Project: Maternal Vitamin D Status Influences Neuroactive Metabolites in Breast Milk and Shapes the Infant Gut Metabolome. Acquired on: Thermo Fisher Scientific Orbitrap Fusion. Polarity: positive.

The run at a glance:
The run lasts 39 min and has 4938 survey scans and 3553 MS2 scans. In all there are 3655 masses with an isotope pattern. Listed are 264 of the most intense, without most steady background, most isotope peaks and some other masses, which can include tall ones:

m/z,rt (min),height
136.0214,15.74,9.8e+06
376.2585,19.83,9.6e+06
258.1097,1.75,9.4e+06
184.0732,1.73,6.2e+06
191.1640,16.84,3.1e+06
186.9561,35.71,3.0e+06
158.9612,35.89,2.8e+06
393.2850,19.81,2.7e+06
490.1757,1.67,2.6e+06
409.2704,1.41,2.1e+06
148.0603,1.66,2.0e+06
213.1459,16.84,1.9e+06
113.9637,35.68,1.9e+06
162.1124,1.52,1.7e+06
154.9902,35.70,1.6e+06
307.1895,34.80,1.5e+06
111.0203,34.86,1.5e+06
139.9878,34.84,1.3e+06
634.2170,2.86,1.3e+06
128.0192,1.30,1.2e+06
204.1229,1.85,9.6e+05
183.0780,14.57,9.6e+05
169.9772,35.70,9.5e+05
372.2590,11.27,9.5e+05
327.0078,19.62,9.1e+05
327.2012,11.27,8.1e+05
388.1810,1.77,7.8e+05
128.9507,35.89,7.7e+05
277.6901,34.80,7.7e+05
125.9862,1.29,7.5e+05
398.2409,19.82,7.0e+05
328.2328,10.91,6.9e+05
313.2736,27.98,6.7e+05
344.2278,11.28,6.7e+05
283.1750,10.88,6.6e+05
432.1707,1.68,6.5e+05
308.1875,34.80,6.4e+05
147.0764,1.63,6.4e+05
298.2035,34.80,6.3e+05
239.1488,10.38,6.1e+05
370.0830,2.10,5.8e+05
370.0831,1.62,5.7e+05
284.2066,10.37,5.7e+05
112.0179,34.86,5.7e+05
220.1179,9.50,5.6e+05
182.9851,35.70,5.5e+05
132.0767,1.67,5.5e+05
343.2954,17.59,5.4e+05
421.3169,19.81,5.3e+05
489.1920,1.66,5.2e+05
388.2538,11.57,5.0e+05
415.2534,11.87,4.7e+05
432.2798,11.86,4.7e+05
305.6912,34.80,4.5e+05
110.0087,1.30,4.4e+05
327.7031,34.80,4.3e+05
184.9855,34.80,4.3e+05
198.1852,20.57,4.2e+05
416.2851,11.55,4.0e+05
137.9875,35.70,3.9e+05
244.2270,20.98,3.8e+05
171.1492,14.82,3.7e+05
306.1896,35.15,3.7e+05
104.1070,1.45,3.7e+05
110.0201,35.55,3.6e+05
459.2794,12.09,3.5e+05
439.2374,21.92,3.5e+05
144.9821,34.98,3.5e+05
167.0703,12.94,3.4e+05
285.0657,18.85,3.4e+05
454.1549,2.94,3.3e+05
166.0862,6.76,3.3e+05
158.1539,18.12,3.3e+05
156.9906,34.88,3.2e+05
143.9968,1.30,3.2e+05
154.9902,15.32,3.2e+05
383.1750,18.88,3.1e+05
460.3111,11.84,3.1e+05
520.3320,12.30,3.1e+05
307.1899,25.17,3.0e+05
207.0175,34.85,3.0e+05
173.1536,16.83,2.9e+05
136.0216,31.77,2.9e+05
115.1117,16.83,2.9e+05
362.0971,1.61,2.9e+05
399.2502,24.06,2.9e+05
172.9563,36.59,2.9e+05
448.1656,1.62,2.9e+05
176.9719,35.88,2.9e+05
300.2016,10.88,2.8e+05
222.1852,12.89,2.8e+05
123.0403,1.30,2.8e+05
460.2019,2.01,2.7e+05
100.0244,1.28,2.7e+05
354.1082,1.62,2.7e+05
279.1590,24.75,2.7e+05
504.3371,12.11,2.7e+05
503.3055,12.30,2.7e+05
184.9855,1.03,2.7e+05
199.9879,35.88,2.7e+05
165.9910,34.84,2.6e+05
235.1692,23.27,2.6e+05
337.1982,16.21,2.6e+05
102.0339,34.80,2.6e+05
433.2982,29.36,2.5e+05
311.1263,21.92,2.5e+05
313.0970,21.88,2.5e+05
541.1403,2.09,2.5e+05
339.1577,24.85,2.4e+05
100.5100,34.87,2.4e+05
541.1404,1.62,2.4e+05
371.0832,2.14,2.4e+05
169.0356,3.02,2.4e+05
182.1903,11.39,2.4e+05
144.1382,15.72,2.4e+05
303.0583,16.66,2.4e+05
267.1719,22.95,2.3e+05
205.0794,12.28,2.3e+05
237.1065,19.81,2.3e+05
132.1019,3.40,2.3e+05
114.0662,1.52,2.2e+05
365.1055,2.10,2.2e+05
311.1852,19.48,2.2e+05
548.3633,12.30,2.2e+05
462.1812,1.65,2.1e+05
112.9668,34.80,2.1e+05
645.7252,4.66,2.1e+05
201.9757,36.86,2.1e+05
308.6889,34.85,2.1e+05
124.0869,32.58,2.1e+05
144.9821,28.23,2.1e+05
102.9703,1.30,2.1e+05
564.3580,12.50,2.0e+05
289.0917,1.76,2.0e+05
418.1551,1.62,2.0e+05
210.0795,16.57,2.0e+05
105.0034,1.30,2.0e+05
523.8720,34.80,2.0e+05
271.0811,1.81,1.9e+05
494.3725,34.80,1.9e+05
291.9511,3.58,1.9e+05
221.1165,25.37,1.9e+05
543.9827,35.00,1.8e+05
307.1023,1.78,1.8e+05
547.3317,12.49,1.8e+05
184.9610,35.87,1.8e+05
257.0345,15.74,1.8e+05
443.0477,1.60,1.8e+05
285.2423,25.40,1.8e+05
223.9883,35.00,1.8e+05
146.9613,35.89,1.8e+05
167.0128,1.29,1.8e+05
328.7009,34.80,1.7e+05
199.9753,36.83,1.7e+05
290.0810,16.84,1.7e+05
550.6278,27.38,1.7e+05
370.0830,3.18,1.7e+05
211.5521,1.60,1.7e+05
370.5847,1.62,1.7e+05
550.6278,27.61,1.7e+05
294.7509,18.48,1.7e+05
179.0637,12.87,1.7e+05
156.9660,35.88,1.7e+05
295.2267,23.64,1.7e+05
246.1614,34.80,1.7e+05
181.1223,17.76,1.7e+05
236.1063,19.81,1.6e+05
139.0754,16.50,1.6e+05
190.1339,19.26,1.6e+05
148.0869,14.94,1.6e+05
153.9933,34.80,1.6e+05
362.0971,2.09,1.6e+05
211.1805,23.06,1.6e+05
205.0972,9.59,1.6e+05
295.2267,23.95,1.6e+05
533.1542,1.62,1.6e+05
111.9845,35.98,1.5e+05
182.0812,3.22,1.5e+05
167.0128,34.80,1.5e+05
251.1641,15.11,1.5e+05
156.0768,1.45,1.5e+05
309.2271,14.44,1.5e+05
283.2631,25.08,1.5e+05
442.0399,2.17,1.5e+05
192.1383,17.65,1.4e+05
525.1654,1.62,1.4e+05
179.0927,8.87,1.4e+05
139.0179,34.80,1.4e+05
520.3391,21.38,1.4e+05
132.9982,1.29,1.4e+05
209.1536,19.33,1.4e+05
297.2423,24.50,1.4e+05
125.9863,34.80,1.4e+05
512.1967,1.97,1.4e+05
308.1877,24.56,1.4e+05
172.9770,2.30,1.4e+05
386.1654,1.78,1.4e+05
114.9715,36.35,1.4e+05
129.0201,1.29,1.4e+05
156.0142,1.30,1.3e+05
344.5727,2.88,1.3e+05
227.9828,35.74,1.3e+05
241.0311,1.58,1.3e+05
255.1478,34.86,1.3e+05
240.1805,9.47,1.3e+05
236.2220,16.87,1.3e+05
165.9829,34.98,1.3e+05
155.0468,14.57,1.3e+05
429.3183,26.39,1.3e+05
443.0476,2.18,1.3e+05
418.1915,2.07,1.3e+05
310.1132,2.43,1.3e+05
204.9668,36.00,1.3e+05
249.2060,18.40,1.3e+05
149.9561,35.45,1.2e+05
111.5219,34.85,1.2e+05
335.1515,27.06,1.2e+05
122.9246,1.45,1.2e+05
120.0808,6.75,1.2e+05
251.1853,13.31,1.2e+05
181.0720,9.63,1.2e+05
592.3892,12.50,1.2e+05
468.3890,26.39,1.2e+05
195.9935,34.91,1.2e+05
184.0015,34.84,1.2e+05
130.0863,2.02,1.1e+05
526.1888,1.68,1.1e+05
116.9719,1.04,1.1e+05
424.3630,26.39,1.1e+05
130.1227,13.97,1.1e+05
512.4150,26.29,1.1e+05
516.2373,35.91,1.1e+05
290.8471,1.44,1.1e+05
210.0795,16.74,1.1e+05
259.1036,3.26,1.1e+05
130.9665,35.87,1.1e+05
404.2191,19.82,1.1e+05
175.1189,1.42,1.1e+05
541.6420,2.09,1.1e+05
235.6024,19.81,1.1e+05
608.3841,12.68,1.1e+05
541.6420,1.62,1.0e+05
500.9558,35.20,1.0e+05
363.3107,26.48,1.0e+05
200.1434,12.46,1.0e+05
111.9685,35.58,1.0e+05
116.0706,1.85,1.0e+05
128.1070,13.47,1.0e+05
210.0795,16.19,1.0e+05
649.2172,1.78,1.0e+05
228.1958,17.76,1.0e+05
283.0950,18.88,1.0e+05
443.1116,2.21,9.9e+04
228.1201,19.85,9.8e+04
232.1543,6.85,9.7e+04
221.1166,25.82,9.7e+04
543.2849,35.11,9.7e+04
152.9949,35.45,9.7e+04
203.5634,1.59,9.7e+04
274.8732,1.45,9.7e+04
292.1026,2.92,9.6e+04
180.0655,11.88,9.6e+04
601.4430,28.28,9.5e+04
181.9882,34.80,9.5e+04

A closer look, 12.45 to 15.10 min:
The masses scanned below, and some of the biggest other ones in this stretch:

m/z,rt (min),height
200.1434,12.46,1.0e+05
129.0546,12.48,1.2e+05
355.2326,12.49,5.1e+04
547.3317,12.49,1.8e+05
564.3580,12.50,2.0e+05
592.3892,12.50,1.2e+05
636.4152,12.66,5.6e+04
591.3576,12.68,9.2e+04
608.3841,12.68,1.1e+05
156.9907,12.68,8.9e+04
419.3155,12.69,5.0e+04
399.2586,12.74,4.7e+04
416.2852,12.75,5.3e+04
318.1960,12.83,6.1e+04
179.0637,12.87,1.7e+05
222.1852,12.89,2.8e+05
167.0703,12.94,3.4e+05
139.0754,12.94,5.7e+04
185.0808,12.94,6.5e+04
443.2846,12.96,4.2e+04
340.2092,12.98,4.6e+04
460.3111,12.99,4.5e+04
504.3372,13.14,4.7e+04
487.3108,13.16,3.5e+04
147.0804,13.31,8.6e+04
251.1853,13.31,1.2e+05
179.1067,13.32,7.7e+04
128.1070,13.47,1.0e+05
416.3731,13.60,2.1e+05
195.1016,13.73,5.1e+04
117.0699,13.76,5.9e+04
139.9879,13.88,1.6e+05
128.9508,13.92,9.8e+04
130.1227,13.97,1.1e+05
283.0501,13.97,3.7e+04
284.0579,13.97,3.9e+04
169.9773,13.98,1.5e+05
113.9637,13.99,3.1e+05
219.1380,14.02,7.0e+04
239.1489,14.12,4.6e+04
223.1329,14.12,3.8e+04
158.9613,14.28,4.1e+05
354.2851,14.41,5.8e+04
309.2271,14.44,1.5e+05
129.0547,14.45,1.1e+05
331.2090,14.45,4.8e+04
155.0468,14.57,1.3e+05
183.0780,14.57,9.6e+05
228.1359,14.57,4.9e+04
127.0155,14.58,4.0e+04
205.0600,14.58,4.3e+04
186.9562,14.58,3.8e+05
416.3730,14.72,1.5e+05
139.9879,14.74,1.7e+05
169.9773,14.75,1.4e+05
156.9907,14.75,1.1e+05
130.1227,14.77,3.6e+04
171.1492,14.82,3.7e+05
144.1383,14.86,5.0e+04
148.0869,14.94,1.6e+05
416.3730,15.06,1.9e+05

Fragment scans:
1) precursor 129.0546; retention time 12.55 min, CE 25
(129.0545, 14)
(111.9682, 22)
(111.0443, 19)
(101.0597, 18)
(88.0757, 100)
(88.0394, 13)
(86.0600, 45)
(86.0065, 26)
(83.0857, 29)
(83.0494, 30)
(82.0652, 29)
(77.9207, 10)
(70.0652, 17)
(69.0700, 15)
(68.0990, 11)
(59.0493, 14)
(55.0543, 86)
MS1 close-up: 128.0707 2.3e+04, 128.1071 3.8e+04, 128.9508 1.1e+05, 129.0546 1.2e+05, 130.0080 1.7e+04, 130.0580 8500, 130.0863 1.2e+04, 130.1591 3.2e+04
Mass differences fit CH2O2 to 83.0494, C2H2O3 to 55.0543. By mass alone: 111.0443 C6H7O2+, 101.0597 C5H9O2+, 88.0394 C3H6NO2+, 83.0494 C5H7O+, 69.0700 C5H9+, 59.0493 C3H7O+, 55.0543 C4H7+. No confident formula. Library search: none. The spectrum may be mixed.

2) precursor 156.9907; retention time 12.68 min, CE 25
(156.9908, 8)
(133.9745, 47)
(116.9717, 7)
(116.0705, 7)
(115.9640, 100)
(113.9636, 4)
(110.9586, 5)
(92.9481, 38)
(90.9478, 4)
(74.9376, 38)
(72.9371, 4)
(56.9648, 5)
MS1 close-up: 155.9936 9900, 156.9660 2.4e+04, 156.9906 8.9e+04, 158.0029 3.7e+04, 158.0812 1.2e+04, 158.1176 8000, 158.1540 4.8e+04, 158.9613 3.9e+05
Reads as inorganic or metal-containing ion.

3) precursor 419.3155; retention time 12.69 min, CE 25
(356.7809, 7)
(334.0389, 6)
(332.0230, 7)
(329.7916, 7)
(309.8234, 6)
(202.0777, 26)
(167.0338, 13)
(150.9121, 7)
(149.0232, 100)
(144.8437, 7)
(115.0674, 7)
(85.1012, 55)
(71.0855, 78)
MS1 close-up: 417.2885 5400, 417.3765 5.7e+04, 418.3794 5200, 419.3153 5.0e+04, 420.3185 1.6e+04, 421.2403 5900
Likely Diisononyl phthalate, CC(C)CCCCCCOC(=O)c1ccccc1C(=O)OCCCCCCC(C)C or a close isomer (C26H42O4, [M+H]+). Class: Benzene and substituted derivatives.
Possible structures for C26H42O4 [M+H]+ (probability): 0.20 Diisononyl phthalate, CC(C)CCCCCCOC(=O)c1ccccc1C(=O)OCCCCCCC(C)C | 0.09 Bis(3,5,5-trimethylhexyl) phthalate, CC(CCOC(=O)c1ccccc1C(=O)OCCC(C)CC(C)(C)C)CC(C)(C)C | 0.05 bis(2,4-dimethylheptyl) benzene-1,2-dicarboxylate, CCCC(C)CC(C)COC(=O)c1ccccc1C(=O)OCC(C)CC(C)CCC | 0.04 Dinonyl phthalate, CCCCCCCCCOC(=O)c1ccccc1C(=O)OCCCCCCCCC | 0.62 something else
Annotated peaks: 71.0855 C5H11+ | 85.1012 C6H13+ | 149.0232 C8H5O3+ | 167.0338 C8H7O4+

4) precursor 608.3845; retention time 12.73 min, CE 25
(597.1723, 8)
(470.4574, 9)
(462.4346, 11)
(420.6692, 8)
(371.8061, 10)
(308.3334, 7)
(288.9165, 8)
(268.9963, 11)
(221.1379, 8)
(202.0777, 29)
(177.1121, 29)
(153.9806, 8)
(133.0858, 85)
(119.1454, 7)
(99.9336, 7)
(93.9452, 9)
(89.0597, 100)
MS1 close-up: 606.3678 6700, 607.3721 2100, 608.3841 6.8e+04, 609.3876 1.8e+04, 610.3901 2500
[M+NH4]+ of C26H54O14, probably HO-PEG13-OH, OCCOCCOCCOCCOCCOCCOCCOCCOCCOCCOCCOCCOCCO. Class: Organooxygen compounds.
Possible structures for C26H54O14 [M+NH4]+ (probability): 0.79 HO-PEG13-OH, OCCOCCOCCOCCOCCOCCOCCOCCOCCOCCOCCOCCOCCO | 0.21 something else
Annotated peaks: 89.0597 C4H9O2+ from *CCOCCO | 133.0858 C6H13O3+ from *CCOCCOCCO | 177.1121 C8H17O4+ from *CCOCCOCCOCCO | 221.1379 C10H21O5+ from *CCOCCOCCOCCOCCO

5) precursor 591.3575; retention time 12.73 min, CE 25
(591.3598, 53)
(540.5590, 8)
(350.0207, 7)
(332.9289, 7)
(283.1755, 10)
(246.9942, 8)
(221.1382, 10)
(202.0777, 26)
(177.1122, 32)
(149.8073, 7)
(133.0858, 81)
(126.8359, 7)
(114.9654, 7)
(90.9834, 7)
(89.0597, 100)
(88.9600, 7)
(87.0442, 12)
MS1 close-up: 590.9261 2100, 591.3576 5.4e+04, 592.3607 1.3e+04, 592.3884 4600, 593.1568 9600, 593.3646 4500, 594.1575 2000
Comes out with scan 4, and together they fit one molecule, C26H54O14, as [M+NH4]+ there and [M+H]+ here. C26H54O14, seen as [M+H]+; assigned to HO-PEG13-OH, OCCOCCOCCOCCOCCOCCOCCOCCOCCOCCOCCOCCOCCO. Class: Organooxygen compounds.
Possible structures for C26H54O14 [M+H]+ (probability): 0.92 HO-PEG13-OH, OCCOCCOCCOCCOCCOCCOCCOCCOCCOCCOCCOCCOCCO | 0.08 something else
Annotated peaks: 87.0442 C4H7O2+ | 89.0597 C4H9O2+ from *CCOCCO | 133.0858 C6H13O3+ from *CCOCCOCCO | 177.1122 C8H17O4+ from *CCOCCOCCOCCO | 221.1382 C10H21O5+ from *CCOCCOCCOCCOCCO | 283.1755 C12H27O7+ from *OCCOCCOCCOCCOCCOCCO | 591.3598 C26H55O14+ precursor

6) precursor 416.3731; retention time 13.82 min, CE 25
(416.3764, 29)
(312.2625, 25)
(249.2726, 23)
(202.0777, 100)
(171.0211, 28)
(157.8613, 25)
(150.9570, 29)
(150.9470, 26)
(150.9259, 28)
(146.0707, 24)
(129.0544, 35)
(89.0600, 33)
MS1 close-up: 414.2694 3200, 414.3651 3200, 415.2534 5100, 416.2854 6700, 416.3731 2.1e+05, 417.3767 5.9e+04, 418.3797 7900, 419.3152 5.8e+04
Ion formula probably C24H50NO4+. Some main peaks are unassigned, so the spectrum may be mixed.

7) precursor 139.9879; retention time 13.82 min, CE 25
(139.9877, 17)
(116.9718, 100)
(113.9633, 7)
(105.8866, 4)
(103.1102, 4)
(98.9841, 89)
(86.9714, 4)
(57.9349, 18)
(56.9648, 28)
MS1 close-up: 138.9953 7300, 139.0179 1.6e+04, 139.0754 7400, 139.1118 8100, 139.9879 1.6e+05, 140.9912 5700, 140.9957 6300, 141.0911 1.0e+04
Reads as inorganic or metal-containing ion.

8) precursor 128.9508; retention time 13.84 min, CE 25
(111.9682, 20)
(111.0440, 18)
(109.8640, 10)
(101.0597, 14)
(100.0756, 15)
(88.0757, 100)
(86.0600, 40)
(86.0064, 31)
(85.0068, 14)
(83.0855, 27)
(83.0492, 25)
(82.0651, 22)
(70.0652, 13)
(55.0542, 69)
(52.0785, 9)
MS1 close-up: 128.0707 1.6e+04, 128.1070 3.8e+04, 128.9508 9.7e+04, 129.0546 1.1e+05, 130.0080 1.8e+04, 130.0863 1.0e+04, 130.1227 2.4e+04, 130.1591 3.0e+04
No confident formula. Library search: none. The spectrum may be mixed.

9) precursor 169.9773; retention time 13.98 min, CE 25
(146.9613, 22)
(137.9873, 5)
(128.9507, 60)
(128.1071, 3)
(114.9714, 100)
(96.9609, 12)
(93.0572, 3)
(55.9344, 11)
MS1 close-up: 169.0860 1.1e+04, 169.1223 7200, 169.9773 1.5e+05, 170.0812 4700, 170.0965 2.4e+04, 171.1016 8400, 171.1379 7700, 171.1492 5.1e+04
Reads as inorganic or metal-containing ion.

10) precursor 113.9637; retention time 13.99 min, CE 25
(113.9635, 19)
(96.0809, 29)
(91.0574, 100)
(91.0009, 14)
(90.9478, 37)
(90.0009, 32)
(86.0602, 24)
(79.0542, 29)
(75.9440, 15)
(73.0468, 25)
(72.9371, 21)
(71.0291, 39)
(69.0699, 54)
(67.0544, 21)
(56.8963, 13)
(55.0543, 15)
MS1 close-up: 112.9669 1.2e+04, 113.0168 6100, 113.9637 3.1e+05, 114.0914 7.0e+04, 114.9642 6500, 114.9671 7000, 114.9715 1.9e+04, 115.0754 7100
No confident formula. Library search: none.

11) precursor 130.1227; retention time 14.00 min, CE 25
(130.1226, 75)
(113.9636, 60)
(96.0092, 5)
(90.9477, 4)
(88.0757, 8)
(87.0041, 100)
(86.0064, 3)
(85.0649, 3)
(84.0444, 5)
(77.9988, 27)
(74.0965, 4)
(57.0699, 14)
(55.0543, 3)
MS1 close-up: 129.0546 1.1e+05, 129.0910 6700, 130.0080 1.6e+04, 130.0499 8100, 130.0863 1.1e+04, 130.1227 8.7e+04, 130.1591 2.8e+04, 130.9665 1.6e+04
Ion formula C7H16NO+; adduct and structure open. This scan alone may not settle the call. Some main peaks are unassigned, so the spectrum may be mixed.

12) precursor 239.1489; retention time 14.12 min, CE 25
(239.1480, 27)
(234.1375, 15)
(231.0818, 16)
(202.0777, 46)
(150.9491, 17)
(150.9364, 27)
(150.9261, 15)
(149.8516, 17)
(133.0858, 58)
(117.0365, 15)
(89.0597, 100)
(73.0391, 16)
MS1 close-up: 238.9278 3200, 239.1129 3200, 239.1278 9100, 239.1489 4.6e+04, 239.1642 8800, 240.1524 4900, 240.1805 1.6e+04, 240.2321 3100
Tentatively pentaethylene glycol, OCCOCCOCCOCCOCCO (C10H22O6, [M+H]+).

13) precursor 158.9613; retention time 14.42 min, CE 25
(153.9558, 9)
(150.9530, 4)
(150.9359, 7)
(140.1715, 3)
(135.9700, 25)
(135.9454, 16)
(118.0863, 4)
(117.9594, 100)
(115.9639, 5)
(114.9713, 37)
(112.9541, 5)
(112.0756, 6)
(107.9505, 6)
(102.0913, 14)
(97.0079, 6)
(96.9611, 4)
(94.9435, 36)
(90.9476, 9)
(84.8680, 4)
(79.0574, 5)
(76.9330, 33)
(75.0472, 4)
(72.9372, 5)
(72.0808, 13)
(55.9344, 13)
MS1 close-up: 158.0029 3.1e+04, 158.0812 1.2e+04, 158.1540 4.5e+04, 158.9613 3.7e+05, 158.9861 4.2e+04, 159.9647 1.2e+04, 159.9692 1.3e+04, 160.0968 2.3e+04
Reads as salt cluster ion.

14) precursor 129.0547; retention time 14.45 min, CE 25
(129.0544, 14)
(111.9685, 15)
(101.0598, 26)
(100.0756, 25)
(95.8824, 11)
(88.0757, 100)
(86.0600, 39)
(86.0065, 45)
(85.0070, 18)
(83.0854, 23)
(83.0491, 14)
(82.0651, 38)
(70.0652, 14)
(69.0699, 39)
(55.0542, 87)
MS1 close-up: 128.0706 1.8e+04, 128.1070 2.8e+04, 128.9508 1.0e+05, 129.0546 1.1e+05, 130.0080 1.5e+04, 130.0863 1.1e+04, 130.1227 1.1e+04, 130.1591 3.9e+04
Mass differences fit C2H2O3 to 55.0542. By mass alone: 101.0598 C5H9O2+, 83.0491 C5H7O+, 69.0699 C5H9+, 55.0542 C4H7+. No confident formula. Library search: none. The spectrum may be mixed.

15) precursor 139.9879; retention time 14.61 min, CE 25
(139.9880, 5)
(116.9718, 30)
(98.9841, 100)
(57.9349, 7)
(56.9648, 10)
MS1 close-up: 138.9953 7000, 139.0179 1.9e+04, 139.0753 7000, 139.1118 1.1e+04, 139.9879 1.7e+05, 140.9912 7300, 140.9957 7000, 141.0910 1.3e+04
Reads as inorganic or metal-containing ion.

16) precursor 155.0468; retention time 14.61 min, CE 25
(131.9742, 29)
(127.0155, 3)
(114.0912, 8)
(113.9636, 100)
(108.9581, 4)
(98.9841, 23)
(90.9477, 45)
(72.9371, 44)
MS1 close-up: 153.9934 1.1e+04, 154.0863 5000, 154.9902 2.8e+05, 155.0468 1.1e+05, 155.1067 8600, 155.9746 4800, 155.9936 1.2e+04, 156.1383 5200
Ion formula probably C4H12O4P+. May be an in-source fragment. Some main peaks are unassigned, so the spectrum may be mixed. The spectrum may be mixed.

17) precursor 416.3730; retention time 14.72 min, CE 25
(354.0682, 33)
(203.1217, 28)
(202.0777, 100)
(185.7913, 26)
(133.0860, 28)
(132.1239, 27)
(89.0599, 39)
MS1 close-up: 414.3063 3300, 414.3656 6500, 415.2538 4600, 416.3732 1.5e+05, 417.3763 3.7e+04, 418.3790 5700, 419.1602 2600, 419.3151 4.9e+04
Ion formula probably C24H50NO4+.

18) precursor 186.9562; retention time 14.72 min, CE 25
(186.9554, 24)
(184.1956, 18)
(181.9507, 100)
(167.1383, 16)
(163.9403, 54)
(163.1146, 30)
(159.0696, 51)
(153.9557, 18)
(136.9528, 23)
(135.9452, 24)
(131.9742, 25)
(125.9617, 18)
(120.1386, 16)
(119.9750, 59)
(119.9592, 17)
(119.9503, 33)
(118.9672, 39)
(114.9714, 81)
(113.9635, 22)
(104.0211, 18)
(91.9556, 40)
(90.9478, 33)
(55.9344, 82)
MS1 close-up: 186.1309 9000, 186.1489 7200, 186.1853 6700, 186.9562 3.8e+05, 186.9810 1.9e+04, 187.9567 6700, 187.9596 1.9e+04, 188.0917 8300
Reads as inorganic or metal-containing ion.

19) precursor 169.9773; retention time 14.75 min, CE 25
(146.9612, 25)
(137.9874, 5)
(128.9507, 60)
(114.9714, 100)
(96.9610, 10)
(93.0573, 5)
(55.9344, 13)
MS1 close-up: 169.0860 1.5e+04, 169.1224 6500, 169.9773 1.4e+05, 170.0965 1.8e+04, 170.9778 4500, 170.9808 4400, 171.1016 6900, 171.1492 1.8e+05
Reads as inorganic or metal-containing ion.

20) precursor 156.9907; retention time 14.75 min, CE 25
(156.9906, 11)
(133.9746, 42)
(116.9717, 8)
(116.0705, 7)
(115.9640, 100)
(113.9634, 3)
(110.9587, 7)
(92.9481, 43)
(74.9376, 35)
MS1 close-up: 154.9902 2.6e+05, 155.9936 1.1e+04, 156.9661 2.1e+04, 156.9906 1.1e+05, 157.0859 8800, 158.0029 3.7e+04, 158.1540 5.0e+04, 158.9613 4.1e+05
Reads as inorganic or metal-containing ion.

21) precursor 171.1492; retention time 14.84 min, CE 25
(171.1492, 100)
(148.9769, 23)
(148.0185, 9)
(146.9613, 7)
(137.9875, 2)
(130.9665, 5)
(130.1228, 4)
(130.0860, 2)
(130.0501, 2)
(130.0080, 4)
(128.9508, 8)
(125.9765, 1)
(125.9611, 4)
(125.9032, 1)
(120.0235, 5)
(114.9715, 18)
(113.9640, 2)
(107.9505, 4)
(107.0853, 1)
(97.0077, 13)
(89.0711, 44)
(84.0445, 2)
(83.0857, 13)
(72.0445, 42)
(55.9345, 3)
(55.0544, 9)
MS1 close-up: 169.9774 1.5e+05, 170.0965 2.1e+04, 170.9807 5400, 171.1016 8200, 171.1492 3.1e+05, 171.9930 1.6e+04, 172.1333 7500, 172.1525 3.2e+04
C9H19N2O+; most likely C9H18N2O as [M+H]+. No structure assigned. This scan alone may not settle the call.
Annotated peaks: 55.0544 C4H7+ loss of C5H12N2O | 72.0445 C3H6NO+ loss of C6H13N | 83.0857 C6H11+ loss of C3H8N2O | 89.0711 C3H9N2O+ loss of C6H10 | 130.1228 C7H16NO+ loss of C2H3N | 171.1492 C9H19N2O+ precursor

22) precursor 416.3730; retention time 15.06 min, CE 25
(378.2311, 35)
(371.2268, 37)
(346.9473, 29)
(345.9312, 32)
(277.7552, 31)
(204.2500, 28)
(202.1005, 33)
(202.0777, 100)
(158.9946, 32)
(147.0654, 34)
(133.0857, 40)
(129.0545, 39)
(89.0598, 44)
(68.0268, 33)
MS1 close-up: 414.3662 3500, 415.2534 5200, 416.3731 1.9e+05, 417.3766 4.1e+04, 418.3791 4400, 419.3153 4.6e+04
Ion formula probably C24H50NO4+.

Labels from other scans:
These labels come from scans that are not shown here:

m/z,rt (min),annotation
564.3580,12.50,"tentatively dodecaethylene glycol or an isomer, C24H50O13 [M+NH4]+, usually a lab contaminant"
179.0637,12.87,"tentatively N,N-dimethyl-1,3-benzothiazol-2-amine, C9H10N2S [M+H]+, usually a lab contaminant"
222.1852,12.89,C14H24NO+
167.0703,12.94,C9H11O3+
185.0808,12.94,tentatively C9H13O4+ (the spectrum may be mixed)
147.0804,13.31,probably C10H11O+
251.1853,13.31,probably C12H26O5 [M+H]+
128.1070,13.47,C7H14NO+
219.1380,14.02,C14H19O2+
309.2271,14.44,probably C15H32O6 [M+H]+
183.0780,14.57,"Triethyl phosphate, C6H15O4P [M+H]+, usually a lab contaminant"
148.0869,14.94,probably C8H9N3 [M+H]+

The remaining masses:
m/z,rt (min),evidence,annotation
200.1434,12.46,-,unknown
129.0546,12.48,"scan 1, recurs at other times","unknown (perhaps background, or a peak's tail)"
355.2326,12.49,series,"probably an ethoxylated polymer, in a series 44.026 Da apart in neutral mass"
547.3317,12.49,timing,"probably [M+H]+ of the molecule that gives 564.3580 (tentatively dodecaethylene glycol or an isomer), usually a lab contaminant"
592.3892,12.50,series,"probably an ethoxylated polymer, in a series 44.026 Da apart in neutral mass"
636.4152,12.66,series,"probably an ethoxylated polymer, in a series 44.026 Da apart in neutral mass"
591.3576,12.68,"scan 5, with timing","probably [M+H]+ of the molecule that gives 608.3841 (likely HO-PEG13-OH), usually a lab contaminant"
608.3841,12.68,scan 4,"likely HO-PEG13-OH, C26H54O14 [M+NH4]+, usually a lab contaminant"
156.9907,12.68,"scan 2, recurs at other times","probably an inorganic or metal-containing ion (perhaps background, or a peak's tail)"
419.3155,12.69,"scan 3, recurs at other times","likely Diisononyl phthalate or an isomer, C26H42O4 [M+H]+, usually a lab contaminant (perhaps background, or a peak's tail)"
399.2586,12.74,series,"probably an ethoxylated polymer, in a series 44.026 Da apart in neutral mass"
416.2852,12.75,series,"probably an ethoxylated polymer, in a series 44.026 Da apart in neutral mass"
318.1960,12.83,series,"probably an ethoxylated polymer, in a series 44.026 Da apart in neutral mass"
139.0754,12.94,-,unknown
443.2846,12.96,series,"probably an ethoxylated polymer, in a series 44.026 Da apart in neutral mass"
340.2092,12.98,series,"probably an ethoxylated polymer, in a series 44.026 Da apart in neutral mass"
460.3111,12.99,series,"probably an ethoxylated polymer, in a series 44.026 Da apart in neutral mass"
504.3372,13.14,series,"probably an ethoxylated polymer, in a series 44.026 Da apart in neutral mass"
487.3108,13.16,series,"probably an ethoxylated polymer, in a series 44.026 Da apart in neutral mass"
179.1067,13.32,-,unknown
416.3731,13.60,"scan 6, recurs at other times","tentatively C24H50NO4+ (the spectrum may be mixed) (perhaps background, or a peak's tail)"
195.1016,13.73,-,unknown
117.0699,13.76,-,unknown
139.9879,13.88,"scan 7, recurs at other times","probably an inorganic or metal-containing ion (perhaps background, or a peak's tail)"
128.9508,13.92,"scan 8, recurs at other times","unknown (perhaps background, or a peak's tail)"
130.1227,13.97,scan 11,probably C7H16NO+ (the spectrum may be mixed)
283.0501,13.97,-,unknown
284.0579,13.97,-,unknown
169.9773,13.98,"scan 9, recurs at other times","probably an inorganic or metal-containing ion (perhaps background, or a peak's tail)"
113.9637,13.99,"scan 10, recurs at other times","unknown (perhaps background, or a peak's tail)"
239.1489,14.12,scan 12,"tentatively pentaethylene glycol, C10H22O6 [M+H]+, usually a lab contaminant"
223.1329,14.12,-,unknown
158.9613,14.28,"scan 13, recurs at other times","probably a salt cluster ion (perhaps background, or a peak's tail)"
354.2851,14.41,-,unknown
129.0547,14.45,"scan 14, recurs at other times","unknown (perhaps background, or a peak's tail)"
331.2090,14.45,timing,probably [M+Na]+ of the molecule that gives 309.2271 (C15H32O6)
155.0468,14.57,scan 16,tentatively C4H12O4P+ (the spectrum may be mixed)
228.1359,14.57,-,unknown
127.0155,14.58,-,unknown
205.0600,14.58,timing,"probably [M+Na]+ of the molecule that gives 183.0780 (Triethyl phosphate), usually a lab contaminant"
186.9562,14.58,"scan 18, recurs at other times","probably an inorganic or metal-containing ion (perhaps background, or a peak's tail)"
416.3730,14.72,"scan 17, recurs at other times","tentatively C24H50NO4+ (perhaps background, or a peak's tail)"
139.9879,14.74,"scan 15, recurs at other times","probably an inorganic or metal-containing ion (perhaps background, or a peak's tail)"
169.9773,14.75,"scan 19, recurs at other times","probably an inorganic or metal-containing ion (perhaps background, or a peak's tail)"
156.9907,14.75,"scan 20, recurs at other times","probably an inorganic or metal-containing ion (perhaps background, or a peak's tail)"
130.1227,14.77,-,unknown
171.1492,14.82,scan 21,probably C9H18N2O [M+H]+
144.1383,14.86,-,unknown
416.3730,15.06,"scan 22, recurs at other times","tentatively C24H50NO4+ (perhaps background, or a peak's tail)"

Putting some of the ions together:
- At 12.50 min, 2 masses probably come from one molecule, tentatively dodecaethylene glycol or an isomer (C24H50O13), usually a lab contaminant: 564.3580 [M+NH4]+ and 547.3317 [M+H]+.
- At 12.68 min, 2 masses probably come from one molecule, likely HO-PEG13-OH (C26H54O14), usually a lab contaminant: 608.3841 [M+NH4]+ and 591.3576 [M+H]+.
- At 14.44 min, 2 masses probably come from one molecule, C15H32O6: 309.2271 [M+H]+ and 331.2090 [M+Na]+.
- At 14.57 min, 2 masses probably come from one molecule, Triethyl phosphate (C6H15O4P), usually a lab contaminant: 183.0780 [M+H]+ and 205.0600 [M+Na]+.